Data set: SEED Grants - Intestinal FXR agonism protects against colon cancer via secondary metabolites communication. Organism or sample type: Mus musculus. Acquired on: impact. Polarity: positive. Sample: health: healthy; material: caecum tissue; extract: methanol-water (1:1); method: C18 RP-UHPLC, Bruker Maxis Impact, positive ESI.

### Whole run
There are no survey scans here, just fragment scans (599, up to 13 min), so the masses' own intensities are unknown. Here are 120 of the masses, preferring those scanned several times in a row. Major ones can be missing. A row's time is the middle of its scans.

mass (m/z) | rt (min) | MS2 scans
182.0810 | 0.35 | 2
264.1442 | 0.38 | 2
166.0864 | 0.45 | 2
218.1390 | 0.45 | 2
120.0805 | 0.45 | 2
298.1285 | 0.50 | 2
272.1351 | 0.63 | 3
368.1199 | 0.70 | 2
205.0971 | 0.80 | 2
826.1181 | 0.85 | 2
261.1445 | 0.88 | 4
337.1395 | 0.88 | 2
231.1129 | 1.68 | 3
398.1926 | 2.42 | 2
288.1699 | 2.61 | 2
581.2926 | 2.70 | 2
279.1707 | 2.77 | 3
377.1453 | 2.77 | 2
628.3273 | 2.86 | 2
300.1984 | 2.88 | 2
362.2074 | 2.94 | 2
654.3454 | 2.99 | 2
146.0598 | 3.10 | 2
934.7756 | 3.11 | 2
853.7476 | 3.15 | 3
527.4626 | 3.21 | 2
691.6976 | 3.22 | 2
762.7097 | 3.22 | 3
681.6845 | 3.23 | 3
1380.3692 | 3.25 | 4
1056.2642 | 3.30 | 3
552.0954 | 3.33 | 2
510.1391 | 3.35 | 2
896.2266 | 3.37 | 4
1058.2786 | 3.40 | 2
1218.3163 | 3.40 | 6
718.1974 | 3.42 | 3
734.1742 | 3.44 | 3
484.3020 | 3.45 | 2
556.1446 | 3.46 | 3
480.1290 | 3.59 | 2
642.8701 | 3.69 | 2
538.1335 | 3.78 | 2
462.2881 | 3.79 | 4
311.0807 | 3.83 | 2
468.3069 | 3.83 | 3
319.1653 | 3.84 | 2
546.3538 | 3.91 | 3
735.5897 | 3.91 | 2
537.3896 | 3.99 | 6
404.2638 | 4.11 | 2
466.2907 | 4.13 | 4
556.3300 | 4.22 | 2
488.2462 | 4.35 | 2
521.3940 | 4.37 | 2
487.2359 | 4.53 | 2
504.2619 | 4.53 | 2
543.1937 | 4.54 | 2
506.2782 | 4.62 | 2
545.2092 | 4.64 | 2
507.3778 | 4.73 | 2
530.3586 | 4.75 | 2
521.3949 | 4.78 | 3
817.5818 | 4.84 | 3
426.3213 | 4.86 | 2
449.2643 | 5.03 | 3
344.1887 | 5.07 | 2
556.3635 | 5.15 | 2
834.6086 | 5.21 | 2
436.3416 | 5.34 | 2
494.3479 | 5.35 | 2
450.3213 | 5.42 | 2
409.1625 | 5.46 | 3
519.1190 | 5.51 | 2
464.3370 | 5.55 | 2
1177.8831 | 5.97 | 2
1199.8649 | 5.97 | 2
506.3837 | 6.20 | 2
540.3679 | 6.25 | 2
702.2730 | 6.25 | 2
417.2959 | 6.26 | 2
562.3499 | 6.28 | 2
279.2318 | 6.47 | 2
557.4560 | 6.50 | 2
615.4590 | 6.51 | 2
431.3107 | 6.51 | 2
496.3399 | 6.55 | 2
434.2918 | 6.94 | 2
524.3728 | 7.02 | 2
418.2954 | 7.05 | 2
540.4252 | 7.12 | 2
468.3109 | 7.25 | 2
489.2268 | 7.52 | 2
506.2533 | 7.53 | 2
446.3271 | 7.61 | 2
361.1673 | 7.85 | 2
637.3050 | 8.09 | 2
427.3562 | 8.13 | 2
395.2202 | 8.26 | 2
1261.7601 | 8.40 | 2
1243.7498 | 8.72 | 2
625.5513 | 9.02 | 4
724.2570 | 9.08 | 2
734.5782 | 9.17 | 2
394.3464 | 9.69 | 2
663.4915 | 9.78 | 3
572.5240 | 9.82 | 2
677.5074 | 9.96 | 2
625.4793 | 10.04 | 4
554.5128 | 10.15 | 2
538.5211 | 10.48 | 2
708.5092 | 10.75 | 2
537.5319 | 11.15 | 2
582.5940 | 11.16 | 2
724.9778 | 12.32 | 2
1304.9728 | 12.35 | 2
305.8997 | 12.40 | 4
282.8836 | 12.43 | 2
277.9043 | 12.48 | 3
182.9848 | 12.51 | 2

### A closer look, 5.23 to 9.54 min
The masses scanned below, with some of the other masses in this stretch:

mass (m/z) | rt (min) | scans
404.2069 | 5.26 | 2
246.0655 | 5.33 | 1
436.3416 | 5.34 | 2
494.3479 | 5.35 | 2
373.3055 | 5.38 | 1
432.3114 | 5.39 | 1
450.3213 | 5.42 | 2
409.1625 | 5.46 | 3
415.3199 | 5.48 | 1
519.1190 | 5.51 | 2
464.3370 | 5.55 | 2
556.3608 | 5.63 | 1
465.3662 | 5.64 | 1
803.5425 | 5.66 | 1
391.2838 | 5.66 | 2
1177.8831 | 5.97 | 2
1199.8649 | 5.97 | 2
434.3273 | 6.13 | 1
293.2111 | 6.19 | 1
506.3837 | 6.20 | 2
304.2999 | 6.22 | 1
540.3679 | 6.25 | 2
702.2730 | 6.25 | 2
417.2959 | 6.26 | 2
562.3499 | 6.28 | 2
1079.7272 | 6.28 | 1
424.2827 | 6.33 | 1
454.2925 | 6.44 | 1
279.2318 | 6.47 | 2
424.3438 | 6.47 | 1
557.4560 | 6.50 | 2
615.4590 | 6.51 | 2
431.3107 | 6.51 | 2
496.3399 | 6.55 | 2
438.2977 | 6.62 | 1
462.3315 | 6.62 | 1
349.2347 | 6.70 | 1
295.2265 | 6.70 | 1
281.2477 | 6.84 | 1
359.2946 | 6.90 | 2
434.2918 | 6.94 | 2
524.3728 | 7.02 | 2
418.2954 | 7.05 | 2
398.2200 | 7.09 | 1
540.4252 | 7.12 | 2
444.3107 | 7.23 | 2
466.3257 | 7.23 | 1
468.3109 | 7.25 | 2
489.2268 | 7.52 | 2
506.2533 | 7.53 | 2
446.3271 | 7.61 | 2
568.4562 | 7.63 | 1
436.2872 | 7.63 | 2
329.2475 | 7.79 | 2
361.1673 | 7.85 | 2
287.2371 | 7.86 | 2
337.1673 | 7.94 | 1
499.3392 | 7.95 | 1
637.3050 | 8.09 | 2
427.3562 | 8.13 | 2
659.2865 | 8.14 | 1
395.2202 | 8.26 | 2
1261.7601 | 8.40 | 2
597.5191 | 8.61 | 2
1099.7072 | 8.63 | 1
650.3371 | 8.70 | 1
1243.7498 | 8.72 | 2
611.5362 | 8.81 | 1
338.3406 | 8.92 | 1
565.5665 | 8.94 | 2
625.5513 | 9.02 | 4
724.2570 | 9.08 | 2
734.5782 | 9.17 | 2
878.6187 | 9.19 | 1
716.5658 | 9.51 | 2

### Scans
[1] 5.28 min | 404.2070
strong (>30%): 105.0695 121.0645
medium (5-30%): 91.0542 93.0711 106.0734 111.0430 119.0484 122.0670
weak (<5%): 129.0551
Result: Best ion formula, uncertain: C22H30NO6+. A better scan would help confirm this. Estimated probability 0.74.
Peak formulas, by exact mass: 129.0551: C6H9O3+; 121.0645: C8H9O+; 119.0484: C8H7O+; 111.0430: C6H7O2+; 105.0695: C8H9+; 91.0542: C7H7+

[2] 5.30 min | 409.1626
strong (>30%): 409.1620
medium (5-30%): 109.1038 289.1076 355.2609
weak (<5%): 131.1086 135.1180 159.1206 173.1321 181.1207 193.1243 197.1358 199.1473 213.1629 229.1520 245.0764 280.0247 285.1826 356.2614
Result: Best ion formula, uncertain: C22H26NaO6+. A better scan would help confirm this.

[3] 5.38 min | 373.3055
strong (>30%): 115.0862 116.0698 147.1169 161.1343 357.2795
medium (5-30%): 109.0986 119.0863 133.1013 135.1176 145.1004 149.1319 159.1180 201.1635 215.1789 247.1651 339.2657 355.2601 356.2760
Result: Best ion formula, uncertain: C20H41N2O4+. A better scan would help confirm this. Estimated probability 0.88.
Peak formulas, by exact mass: 247.1651: C11H23N2O4+; 201.1635: C15H21+; 149.1319: C11H17+; 147.1169: C11H15+; 145.1004: C11H13+; 135.1176: C10H15+; 133.1013: C10H13+; 119.0863: C9H11+; 116.0698: C5H10NO2+; 115.0862: C5H11N2O+

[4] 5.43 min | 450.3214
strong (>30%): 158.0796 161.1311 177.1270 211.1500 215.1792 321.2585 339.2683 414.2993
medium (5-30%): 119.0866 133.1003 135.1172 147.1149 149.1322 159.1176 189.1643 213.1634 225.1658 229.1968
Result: [M+H]+ of C26H43NO5, probably Glycoursodeoxycholic acid, CC(CCC(=O)NCC(=O)O)C1CCC2C3C(O)CC4CC(O)CCC4(C)C3CCC12C.

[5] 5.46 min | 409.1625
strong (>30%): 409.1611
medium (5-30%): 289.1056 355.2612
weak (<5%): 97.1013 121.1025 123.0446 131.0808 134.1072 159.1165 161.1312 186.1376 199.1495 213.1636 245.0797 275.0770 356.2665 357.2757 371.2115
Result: Best ion formula, uncertain: C22H26NaO6+.

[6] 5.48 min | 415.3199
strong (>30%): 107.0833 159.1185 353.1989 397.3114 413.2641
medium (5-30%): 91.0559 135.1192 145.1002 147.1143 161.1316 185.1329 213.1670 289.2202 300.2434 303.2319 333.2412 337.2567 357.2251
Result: Ion formula C27H43O3+; adduct and structure open.

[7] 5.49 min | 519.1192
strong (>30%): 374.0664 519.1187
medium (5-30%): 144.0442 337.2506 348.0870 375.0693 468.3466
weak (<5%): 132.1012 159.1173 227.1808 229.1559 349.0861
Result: Ranked ion formulas (unconfirmed): C25H24N2NaO7S+, score 0.11.

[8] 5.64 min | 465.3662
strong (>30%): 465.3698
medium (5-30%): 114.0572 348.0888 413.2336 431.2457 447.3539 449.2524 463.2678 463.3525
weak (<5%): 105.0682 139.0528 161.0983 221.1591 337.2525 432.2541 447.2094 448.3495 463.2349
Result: Precursor loses H2O to 447.3539.

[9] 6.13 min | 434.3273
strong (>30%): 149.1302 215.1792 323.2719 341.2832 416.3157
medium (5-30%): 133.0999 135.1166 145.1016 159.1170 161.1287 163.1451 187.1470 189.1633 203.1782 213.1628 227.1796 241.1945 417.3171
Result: [M+H]+ of C26H43NO4; best candidate, uncertain: Glycolithocholic acid, CC(CCC(=O)NCC(=O)O)C1CCC2C3CCC4CC(O)CCC4(C)C3CCC12C. Estimated probability 0.69. Class: Steroids and steroid derivatives.
Candidates for C26H43NO4 [M+H]+, with the chance of each: Glycolithocholic acid, CC(CCC(=O)NCC(=O)O)C1CCC2C3CCC4CC(O)CCC4(C)C3CCC12C 69%; none of these 31%
Peak formulas, by exact mass: 416.3157: C26H42NO3+ (H2O lost); 341.2832: C24H37O+ (C2H7NO3 lost); 323.2719: C24H35+; 241.1945: C18H25+; 227.1796: C17H23+; 215.1792: C16H23+; 213.1628: C16H21+; 203.1782: C15H23+; 189.1633: C14H21+; 187.1470: C14H19+; 159.1170: C12H15+; 145.1016: C11H13+; 135.1166: C10H15+; 133.0999: C10H13+

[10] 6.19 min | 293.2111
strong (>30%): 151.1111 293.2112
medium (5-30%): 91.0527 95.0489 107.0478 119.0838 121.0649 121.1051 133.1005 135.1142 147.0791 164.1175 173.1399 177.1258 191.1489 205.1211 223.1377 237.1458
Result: Best ion formula, uncertain: C18H29O3+.

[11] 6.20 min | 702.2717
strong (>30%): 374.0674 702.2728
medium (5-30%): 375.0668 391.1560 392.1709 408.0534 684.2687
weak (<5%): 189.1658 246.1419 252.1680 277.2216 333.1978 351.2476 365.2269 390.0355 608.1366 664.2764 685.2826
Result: No confident match or formula.

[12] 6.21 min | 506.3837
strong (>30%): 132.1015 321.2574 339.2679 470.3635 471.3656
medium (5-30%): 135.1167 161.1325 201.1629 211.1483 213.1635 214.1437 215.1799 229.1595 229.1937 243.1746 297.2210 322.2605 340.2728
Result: Ion formula C30H52NO5+; adduct and structure open. Estimated probability 1.00. Class: Steroids and steroid derivatives.
Peak formulas, by exact mass: 470.3635: C30H48NO3+ (2 H2O lost); 243.1746: C17H23O+; 229.1937: C17H25+; 215.1799: C16H23+; 214.1437: C11H20NO3+; 213.1635: C16H21+; 211.1483: C16H19+; 201.1629: C15H21+; 161.1325: C12H17+; 135.1167: C10H15+; 132.1015: C6H14NO2+

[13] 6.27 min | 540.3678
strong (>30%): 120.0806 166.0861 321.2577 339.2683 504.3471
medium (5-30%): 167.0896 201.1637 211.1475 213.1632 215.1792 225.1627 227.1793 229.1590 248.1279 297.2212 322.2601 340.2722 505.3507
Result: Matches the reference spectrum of Phe-DCA. Formula C33H49NO5, ion [M+H]+, structure CC(CCC(=O)NC(Cc1ccccc1)C(=O)O)C1CCC2C3CCC4CC(O)CCC4(C)C3CC(O)C12C. The spectrum does not separate it from Phenylalanine conjugated chenodeoxycholic acid (CC(CCC(=O)NC(Cc1ccccc1)C(=O)O)C1CCC2C3C(O)CC4CC(O)CCC4(C)C3CCC12C).
Peak formulas, by exact mass: 504.3471: C33H46NO3+ (2 H2O lost); 339.2683: C24H35O+; 321.2577: C24H33+; 297.2212: C21H29O+; 248.1279: C14H18NO3+; 229.1590: C16H21O+; 227.1793: C17H23+; 225.1627: C17H21+; 215.1792: C16H23+; 213.1632: C16H21+; 211.1475: C16H19+; 201.1637: C15H21+; 166.0861: C9H12NO2+; 120.0806: C8H10N+

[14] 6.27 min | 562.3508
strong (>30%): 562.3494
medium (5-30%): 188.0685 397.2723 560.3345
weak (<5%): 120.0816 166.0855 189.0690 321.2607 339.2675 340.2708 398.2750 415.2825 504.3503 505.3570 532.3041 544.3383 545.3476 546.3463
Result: Appears at about the same time as scan 13, and the two masses fit one molecule, C33H49NO5, as [M+H]+ there and [M+Na]+ here. Likely Phe-DCA, CC(CCC(=O)NC(Cc1ccccc1)C(=O)O)C1CCC2C3CCC4CC(O)CCC4(C)C3CC(O)C12C or a close isomer (C33H49NO5, [M+Na]+). Estimated probability 0.88. Class: Steroids and steroid derivatives.
Candidates for C33H49NO5 [M+Na]+, with the chance of each: Phe-DCA, CC(CCC(=O)NC(Cc1ccccc1)C(=O)O)C1CCC2C3CCC4CC(O)CCC4(C)C3CC(O)C12C 17%; Phenylalanine conjugated chenodeoxycholic acid, CC(CCC(=O)NC(Cc1ccccc1)C(=O)O)C1CCC2C3C(O)CC4CC(O)CCC4(C)C3CCC12C 4%; CC(CCC(=O)NC(Cc1ccccc1)C(=O)O)C1CCC2C3C(O)CC4CCCCC4(C)C3CC(O)C12C (in silico) 4%; none of these 75%
Peak formulas, by exact mass: 562.3494: C33H49NNaO5+ (precursor); 545.3476: C33H48NNaO4+•; 544.3383: C33H47NNaO4+ (H2O lost); 532.3041: C31H43NNaO5+ (C2H6 lost); 397.2723: C26H37O3+; 339.2675: C24H35O+; 188.0685: C9H11NNaO2+; 166.0855: C9H12NO2+

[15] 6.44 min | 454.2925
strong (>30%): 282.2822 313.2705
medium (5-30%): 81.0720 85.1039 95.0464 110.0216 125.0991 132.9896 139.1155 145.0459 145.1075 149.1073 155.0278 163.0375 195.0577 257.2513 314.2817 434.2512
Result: Ion formula C21H45NO7P+; adduct and structure open.

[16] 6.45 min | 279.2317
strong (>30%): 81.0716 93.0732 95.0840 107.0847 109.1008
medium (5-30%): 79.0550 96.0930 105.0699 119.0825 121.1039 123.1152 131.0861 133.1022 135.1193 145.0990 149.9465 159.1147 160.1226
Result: Ion formula C18H31O2+; adduct and structure open. A better scan would help confirm this. Some main peaks are unassigned, so the spectrum may be mixed.

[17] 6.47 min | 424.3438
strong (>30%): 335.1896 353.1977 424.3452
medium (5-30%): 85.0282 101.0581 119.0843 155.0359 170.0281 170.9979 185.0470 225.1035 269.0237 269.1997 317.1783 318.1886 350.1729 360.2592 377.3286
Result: Best ion formula, uncertain: C25H46NO4+. A better scan would help confirm this. Some main peaks are unassigned, so the spectrum may be mixed.

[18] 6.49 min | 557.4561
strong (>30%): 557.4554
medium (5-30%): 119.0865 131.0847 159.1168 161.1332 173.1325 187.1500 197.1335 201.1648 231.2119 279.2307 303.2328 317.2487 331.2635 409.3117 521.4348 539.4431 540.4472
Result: Ion formula C36H61O4+; adduct and structure open.

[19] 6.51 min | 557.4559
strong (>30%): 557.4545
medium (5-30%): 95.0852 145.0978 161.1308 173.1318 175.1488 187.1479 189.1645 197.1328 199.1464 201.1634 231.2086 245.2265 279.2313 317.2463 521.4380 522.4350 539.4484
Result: Best ion formula, uncertain: C36H61O4+. A better scan would help confirm this.

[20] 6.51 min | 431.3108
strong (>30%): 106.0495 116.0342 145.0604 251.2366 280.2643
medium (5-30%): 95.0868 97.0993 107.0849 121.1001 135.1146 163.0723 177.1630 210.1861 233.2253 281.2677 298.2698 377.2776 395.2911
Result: [M+H]+ of C22H42N2O6; a weak lead is N-3-hydroxy-13-methyl-hexadecanoyl glycyl-serine, CC(C)CCCCCCCCCCCC(O)CC(=O)NCC(=O)NC(CO)C(=O)O or something close to it. Estimated probability 0.63. Class: Carboxylic acids and derivatives.
Peak formulas, by exact mass: 395.2911: C22H39N2O4+ (2 H2O lost); 251.2366: C17H31O+; 233.2253: C17H29+; 177.1630: C13H21+; 145.0604: C5H9N2O3+; 121.1001: C9H13+; 116.0342: C4H6NO3+; 107.0849: C8H11+; 106.0495: C3H8NO3+

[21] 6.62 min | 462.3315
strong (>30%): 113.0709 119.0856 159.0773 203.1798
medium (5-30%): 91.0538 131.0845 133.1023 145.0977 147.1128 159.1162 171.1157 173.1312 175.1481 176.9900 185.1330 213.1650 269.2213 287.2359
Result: Ion C26H44N3O4+, likely [M+H]+ of C26H43N3O4; structure open. Estimated probability 0.90. Class: Carboxylic acids and derivatives.
Peak formulas, by exact mass: 287.2359: C20H31O+; 269.2213: C15H29N2O2+; 203.1798: C15H23+; 185.1330: C14H17+; 175.1481: C13H19+; 173.1312: C13H17+; 171.1157: C13H15+; 159.1162: C12H15+; 147.1128: C6H15N2O2+; 145.0977: C6H13N2O2+; 131.0845: C10H11+; 119.0856: C9H11+; 113.0709: C5H9N2O+; 91.0538: C7H7+

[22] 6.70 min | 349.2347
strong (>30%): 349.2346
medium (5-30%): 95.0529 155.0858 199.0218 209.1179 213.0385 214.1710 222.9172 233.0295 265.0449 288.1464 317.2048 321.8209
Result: Best ion formula, uncertain: C19H34NaO4+. Another ion of the same compound would help confirm this.

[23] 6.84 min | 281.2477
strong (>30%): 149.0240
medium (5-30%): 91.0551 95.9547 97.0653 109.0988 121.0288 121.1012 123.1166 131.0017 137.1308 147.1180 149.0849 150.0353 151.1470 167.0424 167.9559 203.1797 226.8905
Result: Best ion formula, uncertain: C18H33O2+. Some main peaks are unassigned, so the spectrum may be mixed.

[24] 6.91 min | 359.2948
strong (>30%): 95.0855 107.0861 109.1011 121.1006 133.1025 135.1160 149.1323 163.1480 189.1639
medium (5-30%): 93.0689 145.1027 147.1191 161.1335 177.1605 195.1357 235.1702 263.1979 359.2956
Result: [M+H-H2O]+ of C24H40O3; a weak lead is Lithocholic acid, CC(CCC(=O)O)C1CCC2C3CCC4CC(O)CCC4(C)C3CCC12C or something close to it. Estimated probability 0.53. Class: Steroids and steroid derivatives.
Candidates for C24H40O3 [M+H-H2O]+, with the chance of each: Lithocholic acid, CC(CCC(=O)O)C1CCC2C3CCC4CC(O)CCC4(C)C3CCC12C 47%; CC(CCC(=O)O)C1CCC2C3CCC4CCCC(O)C4(C)C3CCC12C 4%; CC(CCC1CCC2C3CCC4CC(O)CCC4(C)C3CCC12C)C(=O)O 3%; none of these 46%
Peak formulas, by exact mass: 359.2956: C24H39O2+ (precursor); 189.1639: C14H21+; 163.1480: C12H19+; 149.1323: C11H17+; 135.1160: C10H15+; 121.1006: C9H13+; 109.1011: C8H13+; 107.0861: C8H11+; 95.0855: C7H11+; 93.0689: C7H9+

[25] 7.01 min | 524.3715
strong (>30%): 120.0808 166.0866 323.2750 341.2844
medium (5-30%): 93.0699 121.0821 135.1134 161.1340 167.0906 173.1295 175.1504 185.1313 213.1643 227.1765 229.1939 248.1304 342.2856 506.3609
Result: [M+H]+ of C33H49NO4, probably phenylalaninolithocholic acid, CC(CCC(=O)NC(Cc1ccccc1)C(=O)O)C1CCC2C3CCC4CC(O)CCC4(C)C3CCC12C. Estimated probability 0.70. Class: Steroids and steroid derivatives.
Candidates for C33H49NO4 [M+H]+, with the chance of each: phenylalaninolithocholic acid, CC(CCC(=O)NC(Cc1ccccc1)C(=O)O)C1CCC2C3CCC4CC(O)CCC4(C)C3CCC12C 70%; none of these 30%
Peak formulas, by exact mass: 506.3609: C33H48NO3+ (H2O lost); 341.2844: C24H37O+; 229.1939: C17H25+; 213.1643: C16H21+; 185.1313: C14H17+; 166.0866: C9H12NO2+; 120.0808: C8H10N+ phenylalanine immonium; 93.0699: C7H9+

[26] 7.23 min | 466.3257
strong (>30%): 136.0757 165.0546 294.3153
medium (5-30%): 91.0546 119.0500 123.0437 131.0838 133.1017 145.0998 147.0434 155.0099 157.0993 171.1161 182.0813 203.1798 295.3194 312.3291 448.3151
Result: Small ions: 171.1161 C13H15+, 136.0757 C8H10NO+, 123.0437 C7H7O2+, 91.0546 C7H7+.

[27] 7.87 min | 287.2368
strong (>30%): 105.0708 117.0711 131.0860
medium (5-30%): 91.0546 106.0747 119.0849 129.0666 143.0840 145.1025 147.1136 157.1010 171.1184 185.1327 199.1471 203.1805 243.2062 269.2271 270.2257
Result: Ion formula C20H31O+; adduct and structure open. A better scan would help confirm this.

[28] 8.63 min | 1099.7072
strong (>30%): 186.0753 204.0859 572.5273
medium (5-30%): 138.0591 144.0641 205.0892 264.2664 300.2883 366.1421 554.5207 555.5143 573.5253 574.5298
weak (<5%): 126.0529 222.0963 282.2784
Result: Best ion formula, uncertain: C54H103N2O20+. Estimated probability 0.75.
Peak formulas, by exact mass: 366.1421: C17H22N2O7+•; 300.2883: C18H38NO2+; 282.2784: C18H36NO+; 222.0963: C8H16NO6+; 204.0859: C8H14NO5+; 186.0753: C8H12NO4+

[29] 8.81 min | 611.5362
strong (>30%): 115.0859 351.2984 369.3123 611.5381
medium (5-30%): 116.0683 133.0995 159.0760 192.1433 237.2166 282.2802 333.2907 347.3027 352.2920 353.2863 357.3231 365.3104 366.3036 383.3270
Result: [M+H]+ of C36H70N2O5; a weak lead is CCCCCCCCCCCCCC(=O)OC(CCCCCCCC)CCCCCCCC(=O)NC(CCCN)C(=O)O or something close to it.

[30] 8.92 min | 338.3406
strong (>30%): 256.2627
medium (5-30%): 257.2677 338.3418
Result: Ion C22H44NO+, likely [M+H]+ of C22H43NO; structure open. Estimated probability 0.82. Class: Fatty Acyls. A better scan would help confirm this.
Peak formulas, by exact mass: 338.3418: C22H44NO+ (precursor); 256.2627: C16H34NO+ (C6H10 lost)

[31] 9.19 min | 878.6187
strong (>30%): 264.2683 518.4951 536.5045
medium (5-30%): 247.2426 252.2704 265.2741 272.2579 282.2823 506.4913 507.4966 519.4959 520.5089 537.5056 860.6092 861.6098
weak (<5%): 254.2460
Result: A weak lead: Hex2Cer 34:1;O3, C46H87NO14, [M+H]+. Estimated probability 0.87.
Peak formulas, by exact mass: 860.6092: C46H86NO13+ (H2O lost); 536.5045: C34H66NO3+; 520.5089: C34H66NO2+; 506.4913: C33H64NO2+; 272.2579: C16H34NO2+; 264.2683: C18H34N+; 247.2426: C18H31+

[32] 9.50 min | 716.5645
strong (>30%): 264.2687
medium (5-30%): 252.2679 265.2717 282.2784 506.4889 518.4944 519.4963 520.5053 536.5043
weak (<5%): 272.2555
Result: Probably HexCer 34:1;O3, C40H77NO9, as [M+H]+. Estimated probability 0.72.
Peak formulas, by exact mass: 536.5043: C34H66NO3+; 282.2784: C18H36NO+; 264.2687: C18H34N+; 252.2679: C17H34N+

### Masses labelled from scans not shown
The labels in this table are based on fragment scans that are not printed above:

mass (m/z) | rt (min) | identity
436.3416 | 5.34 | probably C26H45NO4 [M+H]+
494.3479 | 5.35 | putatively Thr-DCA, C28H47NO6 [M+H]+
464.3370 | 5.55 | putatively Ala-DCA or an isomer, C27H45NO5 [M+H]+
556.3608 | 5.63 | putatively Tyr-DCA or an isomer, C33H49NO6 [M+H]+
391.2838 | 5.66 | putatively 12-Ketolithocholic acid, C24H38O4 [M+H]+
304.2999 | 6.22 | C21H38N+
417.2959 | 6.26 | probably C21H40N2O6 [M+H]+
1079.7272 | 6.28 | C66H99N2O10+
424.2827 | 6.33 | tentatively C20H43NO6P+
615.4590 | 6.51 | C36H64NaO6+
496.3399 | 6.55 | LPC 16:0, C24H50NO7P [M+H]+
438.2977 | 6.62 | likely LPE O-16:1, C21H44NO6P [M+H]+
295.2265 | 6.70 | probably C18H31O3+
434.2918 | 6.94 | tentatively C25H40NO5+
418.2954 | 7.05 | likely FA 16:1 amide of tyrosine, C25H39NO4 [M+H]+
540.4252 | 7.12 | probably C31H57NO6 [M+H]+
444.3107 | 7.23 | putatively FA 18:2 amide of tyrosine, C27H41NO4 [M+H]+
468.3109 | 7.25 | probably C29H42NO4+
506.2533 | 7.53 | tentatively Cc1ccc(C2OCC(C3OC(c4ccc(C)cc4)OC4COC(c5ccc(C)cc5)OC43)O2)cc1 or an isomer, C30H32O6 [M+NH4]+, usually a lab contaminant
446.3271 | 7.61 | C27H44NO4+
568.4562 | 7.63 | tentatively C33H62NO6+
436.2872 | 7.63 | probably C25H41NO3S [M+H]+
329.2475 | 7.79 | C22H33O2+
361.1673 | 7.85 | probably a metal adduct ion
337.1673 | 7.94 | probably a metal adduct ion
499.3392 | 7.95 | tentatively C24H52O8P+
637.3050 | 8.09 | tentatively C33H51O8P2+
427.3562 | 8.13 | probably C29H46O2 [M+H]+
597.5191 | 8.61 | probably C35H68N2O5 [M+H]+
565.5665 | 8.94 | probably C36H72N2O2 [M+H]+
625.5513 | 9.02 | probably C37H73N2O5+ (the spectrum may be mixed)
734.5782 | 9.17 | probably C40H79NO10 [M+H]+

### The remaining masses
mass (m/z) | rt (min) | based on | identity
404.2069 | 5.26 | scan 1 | tentatively C22H30NO6+
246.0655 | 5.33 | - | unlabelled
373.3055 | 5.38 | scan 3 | tentatively C20H41N2O4+
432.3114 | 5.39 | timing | probably [M+H-H2O]+ of the molecule that gives 450.3213 (likely Glycoursodeoxycholic acid)
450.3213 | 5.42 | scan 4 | likely Glycoursodeoxycholic acid, C26H43NO5 [M+H]+
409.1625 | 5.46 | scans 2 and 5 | tentatively C22H26NaO6+
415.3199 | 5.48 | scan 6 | probably C27H43O3+
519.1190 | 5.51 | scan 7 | unlabelled
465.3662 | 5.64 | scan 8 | unlabelled
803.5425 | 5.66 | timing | probably [2M+Na]+ of the molecule that gives 391.2838 (putatively 12-Ketolithocholic acid)
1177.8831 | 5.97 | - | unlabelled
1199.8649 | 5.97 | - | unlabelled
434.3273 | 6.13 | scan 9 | tentatively Glycolithocholic acid, C26H43NO4 [M+H]+
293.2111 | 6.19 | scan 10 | tentatively C18H29O3+
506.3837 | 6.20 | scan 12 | C30H52NO5+
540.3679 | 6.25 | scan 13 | putatively Phe-DCA or an isomer, C33H49NO5 [M+H]+
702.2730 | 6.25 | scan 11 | unlabelled
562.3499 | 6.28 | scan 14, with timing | probably [M+Na]+ of the molecule that gives 540.3679 (putatively Phe-DCA or an isomer)
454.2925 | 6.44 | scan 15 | probably C21H45NO7P+
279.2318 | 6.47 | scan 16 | probably C18H31O2+ (the spectrum may be mixed)
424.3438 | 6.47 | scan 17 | tentatively C25H46NO4+ (the spectrum may be mixed)
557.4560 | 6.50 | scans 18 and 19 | probably C36H61O4+
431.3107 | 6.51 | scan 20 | tentatively N-3-hydroxy-13-methyl-hexadecanoyl glycyl-serine or an isomer, C22H42N2O6 [M+H]+
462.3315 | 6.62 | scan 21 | probably C26H43N3O4 [M+H]+
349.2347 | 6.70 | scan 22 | tentatively C19H34NaO4+
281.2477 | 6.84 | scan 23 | tentatively C18H33O2+ (the spectrum may be mixed)
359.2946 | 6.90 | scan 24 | tentatively Lithocholic acid or an isomer, C24H40O3 [M+H-H2O]+
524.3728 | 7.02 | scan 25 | likely phenylalaninolithocholic acid, C33H49NO4 [M+H]+
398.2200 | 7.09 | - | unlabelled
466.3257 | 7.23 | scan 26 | unlabelled
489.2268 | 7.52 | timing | probably [M+H]+ of the molecule that gives 506.2533 (C30H32O6), usually a lab contaminant
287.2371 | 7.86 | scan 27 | probably C20H31O+
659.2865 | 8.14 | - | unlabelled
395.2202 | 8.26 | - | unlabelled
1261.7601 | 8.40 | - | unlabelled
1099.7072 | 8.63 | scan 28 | tentatively C54H103N2O20+
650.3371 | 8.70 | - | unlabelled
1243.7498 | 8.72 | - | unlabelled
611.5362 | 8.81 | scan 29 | tentatively CCCCCCCCCCCCCC(=O)OC(CCCCCCCC)CCCCCCCC(=O)NC(CCCN)C(=O)O or an isomer, C36H70N2O5 [M+H]+
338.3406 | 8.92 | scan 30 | probably C22H43NO [M+H]+
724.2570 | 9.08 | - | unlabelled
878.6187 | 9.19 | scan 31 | tentatively Hex2Cer 34:1;O3, C46H87NO14 [M+H]+
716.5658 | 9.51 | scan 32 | likely HexCer 34:1;O3, C40H77NO9 [M+H]+

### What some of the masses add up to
- At 5.42 min, 2 masses probably come from one molecule, likely Glycoursodeoxycholic acid (C26H43NO5): 450.3213 [M+H]+ and 432.3114 [M+H-H2O]+.
- At 5.66 min, 2 masses probably come from one molecule, putatively 12-Ketolithocholic acid (C24H38O4): 391.2838 [M+H]+ and 803.5425 [2M+Na]+.
- At 6.25 min, 2 masses probably come from one molecule, putatively Phe-DCA or an isomer (C33H49NO5): 540.3679 [M+H]+ and 562.3499 [M+Na]+.
- At 7.53 min, 2 masses probably come from one molecule, tentatively Cc1ccc(C2OCC(C3OC(c4ccc(C)cc4)OC4COC(c5ccc(C)cc5)OC43)O2)cc1 or an isomer (C30H32O6), usually a lab contaminant: 506.2533 [M+NH4]+ and 489.2268 [M+H]+.